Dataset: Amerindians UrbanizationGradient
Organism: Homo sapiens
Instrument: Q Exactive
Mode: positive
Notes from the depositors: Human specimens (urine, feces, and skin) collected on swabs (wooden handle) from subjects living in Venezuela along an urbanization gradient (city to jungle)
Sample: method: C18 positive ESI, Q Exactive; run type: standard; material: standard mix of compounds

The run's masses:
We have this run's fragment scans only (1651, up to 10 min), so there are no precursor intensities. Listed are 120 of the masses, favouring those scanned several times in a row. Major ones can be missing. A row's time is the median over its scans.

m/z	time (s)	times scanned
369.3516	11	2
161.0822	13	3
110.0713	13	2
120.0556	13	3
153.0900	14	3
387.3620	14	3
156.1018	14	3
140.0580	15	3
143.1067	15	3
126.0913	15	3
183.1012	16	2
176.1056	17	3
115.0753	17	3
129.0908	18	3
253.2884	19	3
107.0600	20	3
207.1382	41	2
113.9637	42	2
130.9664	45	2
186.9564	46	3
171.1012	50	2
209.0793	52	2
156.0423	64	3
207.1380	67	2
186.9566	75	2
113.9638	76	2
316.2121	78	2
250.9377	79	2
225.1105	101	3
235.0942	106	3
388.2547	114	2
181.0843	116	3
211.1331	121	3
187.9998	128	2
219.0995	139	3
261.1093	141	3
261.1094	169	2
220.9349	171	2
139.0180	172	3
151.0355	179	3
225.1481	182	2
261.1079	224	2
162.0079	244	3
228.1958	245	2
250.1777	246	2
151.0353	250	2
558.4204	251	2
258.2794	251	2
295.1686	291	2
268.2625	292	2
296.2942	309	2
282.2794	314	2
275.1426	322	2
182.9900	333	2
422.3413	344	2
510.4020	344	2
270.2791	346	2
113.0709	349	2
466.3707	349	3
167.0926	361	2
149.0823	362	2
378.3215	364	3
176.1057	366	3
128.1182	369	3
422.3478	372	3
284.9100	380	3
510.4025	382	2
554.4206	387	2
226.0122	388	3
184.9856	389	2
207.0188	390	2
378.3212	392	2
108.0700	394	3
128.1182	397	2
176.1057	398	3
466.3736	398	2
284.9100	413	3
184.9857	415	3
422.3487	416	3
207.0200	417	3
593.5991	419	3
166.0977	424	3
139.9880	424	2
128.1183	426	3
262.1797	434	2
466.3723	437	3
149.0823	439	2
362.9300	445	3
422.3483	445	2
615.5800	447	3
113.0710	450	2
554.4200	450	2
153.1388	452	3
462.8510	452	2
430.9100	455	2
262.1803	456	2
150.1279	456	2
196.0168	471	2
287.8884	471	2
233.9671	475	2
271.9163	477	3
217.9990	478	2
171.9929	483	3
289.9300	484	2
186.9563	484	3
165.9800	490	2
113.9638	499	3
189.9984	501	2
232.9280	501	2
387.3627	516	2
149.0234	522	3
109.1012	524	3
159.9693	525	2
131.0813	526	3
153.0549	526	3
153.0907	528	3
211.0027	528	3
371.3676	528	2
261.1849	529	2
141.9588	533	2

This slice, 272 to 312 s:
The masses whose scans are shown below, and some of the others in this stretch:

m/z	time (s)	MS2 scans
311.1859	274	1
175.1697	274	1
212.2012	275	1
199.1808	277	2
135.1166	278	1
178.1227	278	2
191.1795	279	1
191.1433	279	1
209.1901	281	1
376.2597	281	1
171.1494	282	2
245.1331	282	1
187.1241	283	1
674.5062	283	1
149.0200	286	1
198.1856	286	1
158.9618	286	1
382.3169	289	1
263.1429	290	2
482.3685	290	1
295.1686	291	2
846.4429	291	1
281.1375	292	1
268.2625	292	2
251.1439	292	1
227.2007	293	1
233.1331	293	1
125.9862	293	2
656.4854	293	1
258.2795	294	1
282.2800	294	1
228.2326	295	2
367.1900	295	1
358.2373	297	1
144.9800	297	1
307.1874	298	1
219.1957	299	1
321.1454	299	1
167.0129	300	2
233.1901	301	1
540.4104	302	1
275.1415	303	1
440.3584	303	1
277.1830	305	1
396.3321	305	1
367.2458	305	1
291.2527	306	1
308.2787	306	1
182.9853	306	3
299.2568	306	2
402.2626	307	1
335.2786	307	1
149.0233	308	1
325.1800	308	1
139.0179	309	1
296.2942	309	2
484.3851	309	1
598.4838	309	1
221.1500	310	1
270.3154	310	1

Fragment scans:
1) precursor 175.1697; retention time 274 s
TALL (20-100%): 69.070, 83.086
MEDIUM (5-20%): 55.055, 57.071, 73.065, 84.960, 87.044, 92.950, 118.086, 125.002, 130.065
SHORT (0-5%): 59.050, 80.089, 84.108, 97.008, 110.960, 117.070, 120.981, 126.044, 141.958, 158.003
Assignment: Peaks explained: 83.086 C6H11+, 73.065 C4H9O+, 69.070 C5H9+, 57.071 C4H9+, 55.055 C4H7+. Likely formula C10H22O2 ([M+H]+, ion C10H23O2+).

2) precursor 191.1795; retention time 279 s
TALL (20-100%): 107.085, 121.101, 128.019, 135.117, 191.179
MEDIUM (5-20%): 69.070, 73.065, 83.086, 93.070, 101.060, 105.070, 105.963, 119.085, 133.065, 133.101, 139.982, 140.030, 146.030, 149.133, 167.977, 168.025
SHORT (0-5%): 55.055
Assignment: Mass differences fit C3H6 to 149.133, C4H8 to 135.117. Peaks explained: 135.117 C10H15+, 121.101 C9H13+, 107.085 C8H11+. Best ion formula, uncertain: C14H23+.

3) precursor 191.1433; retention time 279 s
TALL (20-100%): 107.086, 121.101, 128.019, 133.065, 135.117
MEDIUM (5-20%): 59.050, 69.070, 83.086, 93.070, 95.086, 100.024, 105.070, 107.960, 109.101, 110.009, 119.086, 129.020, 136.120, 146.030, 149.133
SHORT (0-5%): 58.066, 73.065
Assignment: Likely formula C13H18O ([M+H]+, ion C13H19O+).
Candidates for C13H18O [M+H]+, with the chance of each:
- 0.47 Damascenone, CC=CC(=O)C1=C(C)C=CCC1(C)C
- 0.08 CC(C)=CCC1CC(C=O)=CC=C1C
- 0.07 C#CCOC1CC2CC(C1=C)C2(C)C
- 0.38 other

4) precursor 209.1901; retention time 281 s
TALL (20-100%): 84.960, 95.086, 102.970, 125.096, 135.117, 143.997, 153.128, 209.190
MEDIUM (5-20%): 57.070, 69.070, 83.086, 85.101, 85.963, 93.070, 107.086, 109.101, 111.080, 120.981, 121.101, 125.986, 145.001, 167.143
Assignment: Mass differences fit C4H8 to 153.128. Assigned ions: 153.128 C10H17O+, 135.117 C10H15+, 125.096 C8H13O+. The ion is C14H25O+.

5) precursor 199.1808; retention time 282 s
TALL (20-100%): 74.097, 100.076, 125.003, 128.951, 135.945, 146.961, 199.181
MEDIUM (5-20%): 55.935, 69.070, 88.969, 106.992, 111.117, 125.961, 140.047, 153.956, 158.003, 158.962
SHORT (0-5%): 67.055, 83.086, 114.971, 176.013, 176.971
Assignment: Best ion formula, uncertain: C11H23N2O+. This spectrum alone may not be enough to confirm it. Much of the strong signal is not assigned to this ion.

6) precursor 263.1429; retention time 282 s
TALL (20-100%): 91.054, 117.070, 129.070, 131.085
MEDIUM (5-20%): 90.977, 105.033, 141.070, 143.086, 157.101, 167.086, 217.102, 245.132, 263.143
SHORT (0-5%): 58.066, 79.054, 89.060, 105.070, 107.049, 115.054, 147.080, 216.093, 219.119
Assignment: Assigned product ions: 129.070 C10H9+, 117.070 C9H9+, 91.054 C7H7+. The ion is C19H19O+.

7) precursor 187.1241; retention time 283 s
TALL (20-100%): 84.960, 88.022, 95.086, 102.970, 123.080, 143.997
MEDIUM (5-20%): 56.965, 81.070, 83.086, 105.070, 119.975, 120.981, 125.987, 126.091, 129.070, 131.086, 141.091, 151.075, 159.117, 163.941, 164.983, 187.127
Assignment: Low-mass fragments fit 159.117 C12H15+, 131.086 C10H11+, 95.086 C7H11+, 83.086 C6H11+, 81.070 C6H9+.

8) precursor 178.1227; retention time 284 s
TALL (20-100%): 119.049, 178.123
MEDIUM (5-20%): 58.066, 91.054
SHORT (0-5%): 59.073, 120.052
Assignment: The ion is C11H16NO+. Likely class: Benzene and substituted derivatives.
Candidates for C11H16NO [M]+, with the chance of each:
- 0.31 (3-formylphenyl)methyl-trimethylazanium, C[N+](C)(C)Cc1cccc(C=O)c1
- 0.27 (2-formylphenyl)methyl-trimethylazanium, C[N+](C)(C)Cc1ccccc1C=O
- 0.16 trimethyl(phenacyl)azanium, C[N+](C)(C)CC(=O)c1ccccc1
- 0.04 (4-formylphenyl)methyl-trimethylazanium, C[N+](C)(C)Cc1ccc(C=O)cc1
- 0.22 other

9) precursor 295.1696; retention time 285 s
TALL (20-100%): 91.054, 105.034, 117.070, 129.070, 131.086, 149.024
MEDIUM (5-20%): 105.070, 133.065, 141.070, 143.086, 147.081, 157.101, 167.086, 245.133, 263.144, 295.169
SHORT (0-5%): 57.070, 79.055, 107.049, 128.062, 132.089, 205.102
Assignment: The ion is C20H23O2+.

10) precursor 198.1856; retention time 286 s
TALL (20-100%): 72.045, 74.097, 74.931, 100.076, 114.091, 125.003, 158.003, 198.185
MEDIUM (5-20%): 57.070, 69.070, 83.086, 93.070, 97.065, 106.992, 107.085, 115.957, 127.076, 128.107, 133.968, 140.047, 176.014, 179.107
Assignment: Likely formula C12H23NO ([M+H]+, ion C12H24NO+).

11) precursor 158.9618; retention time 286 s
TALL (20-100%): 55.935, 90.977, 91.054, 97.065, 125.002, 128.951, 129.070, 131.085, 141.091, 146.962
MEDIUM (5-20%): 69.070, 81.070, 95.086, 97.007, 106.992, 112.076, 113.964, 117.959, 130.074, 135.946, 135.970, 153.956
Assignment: Reads as salt cluster ion.

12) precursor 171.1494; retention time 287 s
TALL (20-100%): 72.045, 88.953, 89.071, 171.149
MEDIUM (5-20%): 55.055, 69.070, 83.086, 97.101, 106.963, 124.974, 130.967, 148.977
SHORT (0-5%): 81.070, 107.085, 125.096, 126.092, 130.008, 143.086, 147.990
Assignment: Fragments: 89.071 C3H9N2O+, 83.086 C6H11+, 72.045 C3H6NO+, 55.055 C4H7+. The ion is C9H19N2O+.
Candidates for C9H18N2O [M+H]+, with the chance of each:
- 0.37 3-Cyclohexyl-1,1-dimethylurea, CN(C)C(=O)NC1CCCCC1
- 0.63 other

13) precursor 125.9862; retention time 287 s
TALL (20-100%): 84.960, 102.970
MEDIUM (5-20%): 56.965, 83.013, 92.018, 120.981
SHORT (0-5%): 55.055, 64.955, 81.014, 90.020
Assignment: Likely calcium adduct ion: CaC3H4NO2+.

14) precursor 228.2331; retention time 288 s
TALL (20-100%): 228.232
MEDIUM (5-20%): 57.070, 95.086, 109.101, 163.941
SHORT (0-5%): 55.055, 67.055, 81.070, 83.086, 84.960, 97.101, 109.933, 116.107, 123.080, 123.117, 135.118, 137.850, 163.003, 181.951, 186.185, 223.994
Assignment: The ion is C14H30NO+.
Candidates for C14H29NO [M+H]+, with the chance of each:
- 0.04 Tetradecanamide, CCCCCCCCCCCCCC(N)=O
- 0.96 other

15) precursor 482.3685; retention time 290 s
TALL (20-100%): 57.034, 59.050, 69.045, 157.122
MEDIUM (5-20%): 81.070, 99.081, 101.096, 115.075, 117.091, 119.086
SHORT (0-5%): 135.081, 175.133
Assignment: Best ion formula, uncertain: C24H52NO8+.
Candidates for C24H48O8 [M+NH4]+, with the chance of each:
- 0.15 C=CCOCC(C)OCC(C)OCC(C)OCC(C)OCC(C)OCC(C)OCC(C)O (in silico)
- 0.85 other

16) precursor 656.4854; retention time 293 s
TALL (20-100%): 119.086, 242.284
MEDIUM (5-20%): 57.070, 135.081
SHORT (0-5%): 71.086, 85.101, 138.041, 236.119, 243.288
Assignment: Low-mass fragments fit 135.081 C9H11O+, 119.086 C9H11+, 57.070 C4H9+. Formula candidates: C35H66N3O8+ 0.11; C40H66NO6+ 0.10.

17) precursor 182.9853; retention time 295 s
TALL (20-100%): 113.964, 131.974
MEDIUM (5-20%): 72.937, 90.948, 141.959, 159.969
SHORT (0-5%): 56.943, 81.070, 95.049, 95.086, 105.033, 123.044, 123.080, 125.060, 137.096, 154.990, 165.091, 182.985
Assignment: Reads as inorganic or metal-containing ion.

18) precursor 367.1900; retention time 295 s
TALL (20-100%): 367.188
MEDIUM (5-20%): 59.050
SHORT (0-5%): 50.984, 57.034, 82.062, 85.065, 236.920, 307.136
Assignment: Best ion formula, uncertain: C21H28NaO4+. This scan alone may not settle the call.
Candidates for C21H28O4 [M+Na]+, with the chance of each:
- 0.33 11-Nor-9-carboxy-.DELTA.9-THC, CCCCCc1cc(O)c2c(c1)OC(C)(C)C1CCC(C(=O)O)=CC21
- 0.03 COc1ccc(C2=CC(OO)(C(C)(C)C)C(=O)C(C(C)(C)C)=C2)cc1
- 0.64 other

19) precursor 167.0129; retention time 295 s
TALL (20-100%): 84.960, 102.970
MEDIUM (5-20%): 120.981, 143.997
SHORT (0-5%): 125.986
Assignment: Likely calcium adduct ion: CaC5H7N2O2+.

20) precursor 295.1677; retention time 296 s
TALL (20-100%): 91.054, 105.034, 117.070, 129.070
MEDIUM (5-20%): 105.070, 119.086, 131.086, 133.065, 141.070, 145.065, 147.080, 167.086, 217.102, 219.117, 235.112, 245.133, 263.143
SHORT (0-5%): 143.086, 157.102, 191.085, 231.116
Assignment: Best ion formula, uncertain: C20H23O2+.
Candidates for C20H22O2 [M+H]+, with the chance of each:
- 0.10 uab-30, CC(=CC=CC(C)=CC(=O)O)C=C1CCCc2ccccc21
- 0.90 other

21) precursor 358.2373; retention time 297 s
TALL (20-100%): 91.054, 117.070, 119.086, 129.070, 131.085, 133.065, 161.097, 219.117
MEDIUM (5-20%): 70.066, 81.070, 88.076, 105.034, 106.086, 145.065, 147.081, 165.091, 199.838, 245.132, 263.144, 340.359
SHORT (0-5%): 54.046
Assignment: Likely formula C22H28O3 ([M+NH4]+, ion C22H32NO3+).

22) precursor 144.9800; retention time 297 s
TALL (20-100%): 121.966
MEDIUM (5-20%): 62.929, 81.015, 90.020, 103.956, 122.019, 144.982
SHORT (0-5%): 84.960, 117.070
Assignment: Reads as inorganic or metal-containing ion. This scan alone may not settle the call.

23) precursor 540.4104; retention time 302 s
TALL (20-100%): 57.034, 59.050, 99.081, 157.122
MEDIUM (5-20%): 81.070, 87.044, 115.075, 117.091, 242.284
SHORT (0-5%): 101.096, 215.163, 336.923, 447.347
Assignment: Peaks explained: 242.284 C16H36N+, 157.122 C9H17O2+, 115.075 C6H11O2+, 99.081 C6H11O+, 59.050 C3H7O+, 57.034 C3H5O+. Likely formula C27H54O9 ([M+NH4]+, ion C27H58NO9+).
Candidates for C27H54O9 [M+NH4]+, with the chance of each:
- 0.19 C=CCOCC(C)OCC(C)OCC(C)OCC(C)OCC(C)OCC(C)OCC(C)OCC(C)O (in silico)
- 0.03 C=CCOC(C)COC(C)COC(C)COC(C)COC(C)COC(C)COC(C)COC(C)CO (in silico)
- 0.78 other

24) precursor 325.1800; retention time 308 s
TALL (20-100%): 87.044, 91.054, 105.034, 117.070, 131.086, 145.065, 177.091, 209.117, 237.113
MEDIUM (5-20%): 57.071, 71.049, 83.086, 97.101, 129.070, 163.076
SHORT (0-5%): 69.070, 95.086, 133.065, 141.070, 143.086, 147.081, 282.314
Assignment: Assigned ions: 177.091 C11H13O2+, 131.086 C10H11+, 117.070 C9H9+, 105.034 C7H5O+, 91.054 C7H7+, 87.044 C4H7O2+. The ion is C21H25O3+.

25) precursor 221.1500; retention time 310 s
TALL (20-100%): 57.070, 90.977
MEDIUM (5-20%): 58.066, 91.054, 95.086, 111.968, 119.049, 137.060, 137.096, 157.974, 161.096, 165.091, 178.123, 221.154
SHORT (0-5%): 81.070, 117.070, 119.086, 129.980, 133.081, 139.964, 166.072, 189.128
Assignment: Best ion formula, uncertain: C12H22NaO2+. This spectrum alone may not be enough to confirm it.

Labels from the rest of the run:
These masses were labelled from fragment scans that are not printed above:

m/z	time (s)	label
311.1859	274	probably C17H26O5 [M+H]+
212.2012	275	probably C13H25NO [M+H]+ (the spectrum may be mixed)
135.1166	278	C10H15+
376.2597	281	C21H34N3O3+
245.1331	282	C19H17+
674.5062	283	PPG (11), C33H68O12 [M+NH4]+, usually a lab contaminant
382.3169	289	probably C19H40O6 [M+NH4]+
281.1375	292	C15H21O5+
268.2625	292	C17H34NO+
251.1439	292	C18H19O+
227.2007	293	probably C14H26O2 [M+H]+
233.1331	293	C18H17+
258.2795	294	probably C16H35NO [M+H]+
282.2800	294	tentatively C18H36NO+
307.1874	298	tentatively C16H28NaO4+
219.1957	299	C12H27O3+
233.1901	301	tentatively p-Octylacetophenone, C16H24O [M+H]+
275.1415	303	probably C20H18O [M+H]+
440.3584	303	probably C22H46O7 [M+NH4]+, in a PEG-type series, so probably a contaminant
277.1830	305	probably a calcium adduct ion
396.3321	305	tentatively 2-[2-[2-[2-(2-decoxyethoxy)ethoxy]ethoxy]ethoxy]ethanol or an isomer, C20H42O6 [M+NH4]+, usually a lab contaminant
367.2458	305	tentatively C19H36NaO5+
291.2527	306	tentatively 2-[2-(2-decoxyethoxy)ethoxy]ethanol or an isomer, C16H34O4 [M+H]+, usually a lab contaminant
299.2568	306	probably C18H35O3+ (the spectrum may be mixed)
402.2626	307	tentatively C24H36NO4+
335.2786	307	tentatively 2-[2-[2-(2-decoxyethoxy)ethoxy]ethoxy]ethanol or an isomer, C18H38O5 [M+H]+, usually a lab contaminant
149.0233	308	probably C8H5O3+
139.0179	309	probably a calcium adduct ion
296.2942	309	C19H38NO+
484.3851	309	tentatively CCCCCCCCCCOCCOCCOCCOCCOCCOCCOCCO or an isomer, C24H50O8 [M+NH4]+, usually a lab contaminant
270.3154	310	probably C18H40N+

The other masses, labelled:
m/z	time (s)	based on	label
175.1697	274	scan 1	probably C10H22O2 [M+H]+
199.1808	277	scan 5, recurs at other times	tentatively C11H23N2O+ (the spectrum may be mixed) (perhaps background, or a peak's tail)
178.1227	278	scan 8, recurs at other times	C11H16NO+ (perhaps background, or a peak's tail)
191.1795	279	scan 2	tentatively C14H23+
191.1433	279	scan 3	probably C13H18O [M+H]+
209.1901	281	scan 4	probably C14H25O+
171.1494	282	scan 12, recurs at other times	C9H19N2O+ (perhaps background, or a peak's tail)
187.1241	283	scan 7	unlabelled
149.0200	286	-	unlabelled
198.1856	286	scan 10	probably C12H23NO [M+H]+
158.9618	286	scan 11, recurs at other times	probably a salt cluster ion (perhaps background, or a peak's tail)
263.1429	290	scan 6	C19H19O+
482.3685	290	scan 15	tentatively C24H52NO8+
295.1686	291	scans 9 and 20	C20H23O2+
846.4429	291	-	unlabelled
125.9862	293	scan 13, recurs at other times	probably a calcium adduct ion (perhaps background, or a peak's tail)
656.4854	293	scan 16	unlabelled
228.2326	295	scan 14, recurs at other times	C14H30NO+ (perhaps background, or a peak's tail)
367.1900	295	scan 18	tentatively C21H28NaO4+
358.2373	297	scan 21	probably C22H28O3 [M+NH4]+
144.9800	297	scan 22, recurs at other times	probably an inorganic or metal-containing ion (perhaps background, or a peak's tail)
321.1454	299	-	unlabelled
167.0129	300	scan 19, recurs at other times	probably a calcium adduct ion (perhaps background, or a peak's tail)
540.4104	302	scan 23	probably C27H54O9 [M+NH4]+
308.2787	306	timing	probably [M+NH4]+ of the molecule that gives 291.2527 (tentatively 2-[2-(2-decoxyethoxy)ethoxy]ethanol or an isomer), usually a lab contaminant
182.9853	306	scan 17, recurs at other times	probably an inorganic or metal-containing ion (perhaps background, or a peak's tail)
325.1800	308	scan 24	C21H25O3+
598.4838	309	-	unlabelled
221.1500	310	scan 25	tentatively C12H22NaO2+

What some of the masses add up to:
- At 306 s, 2 masses probably come from one molecule, tentatively 2-[2-(2-decoxyethoxy)ethoxy]ethanol or an isomer (C16H34O4), usually a lab contaminant: 291.2527 [M+H]+ and 308.2787 [M+NH4]+.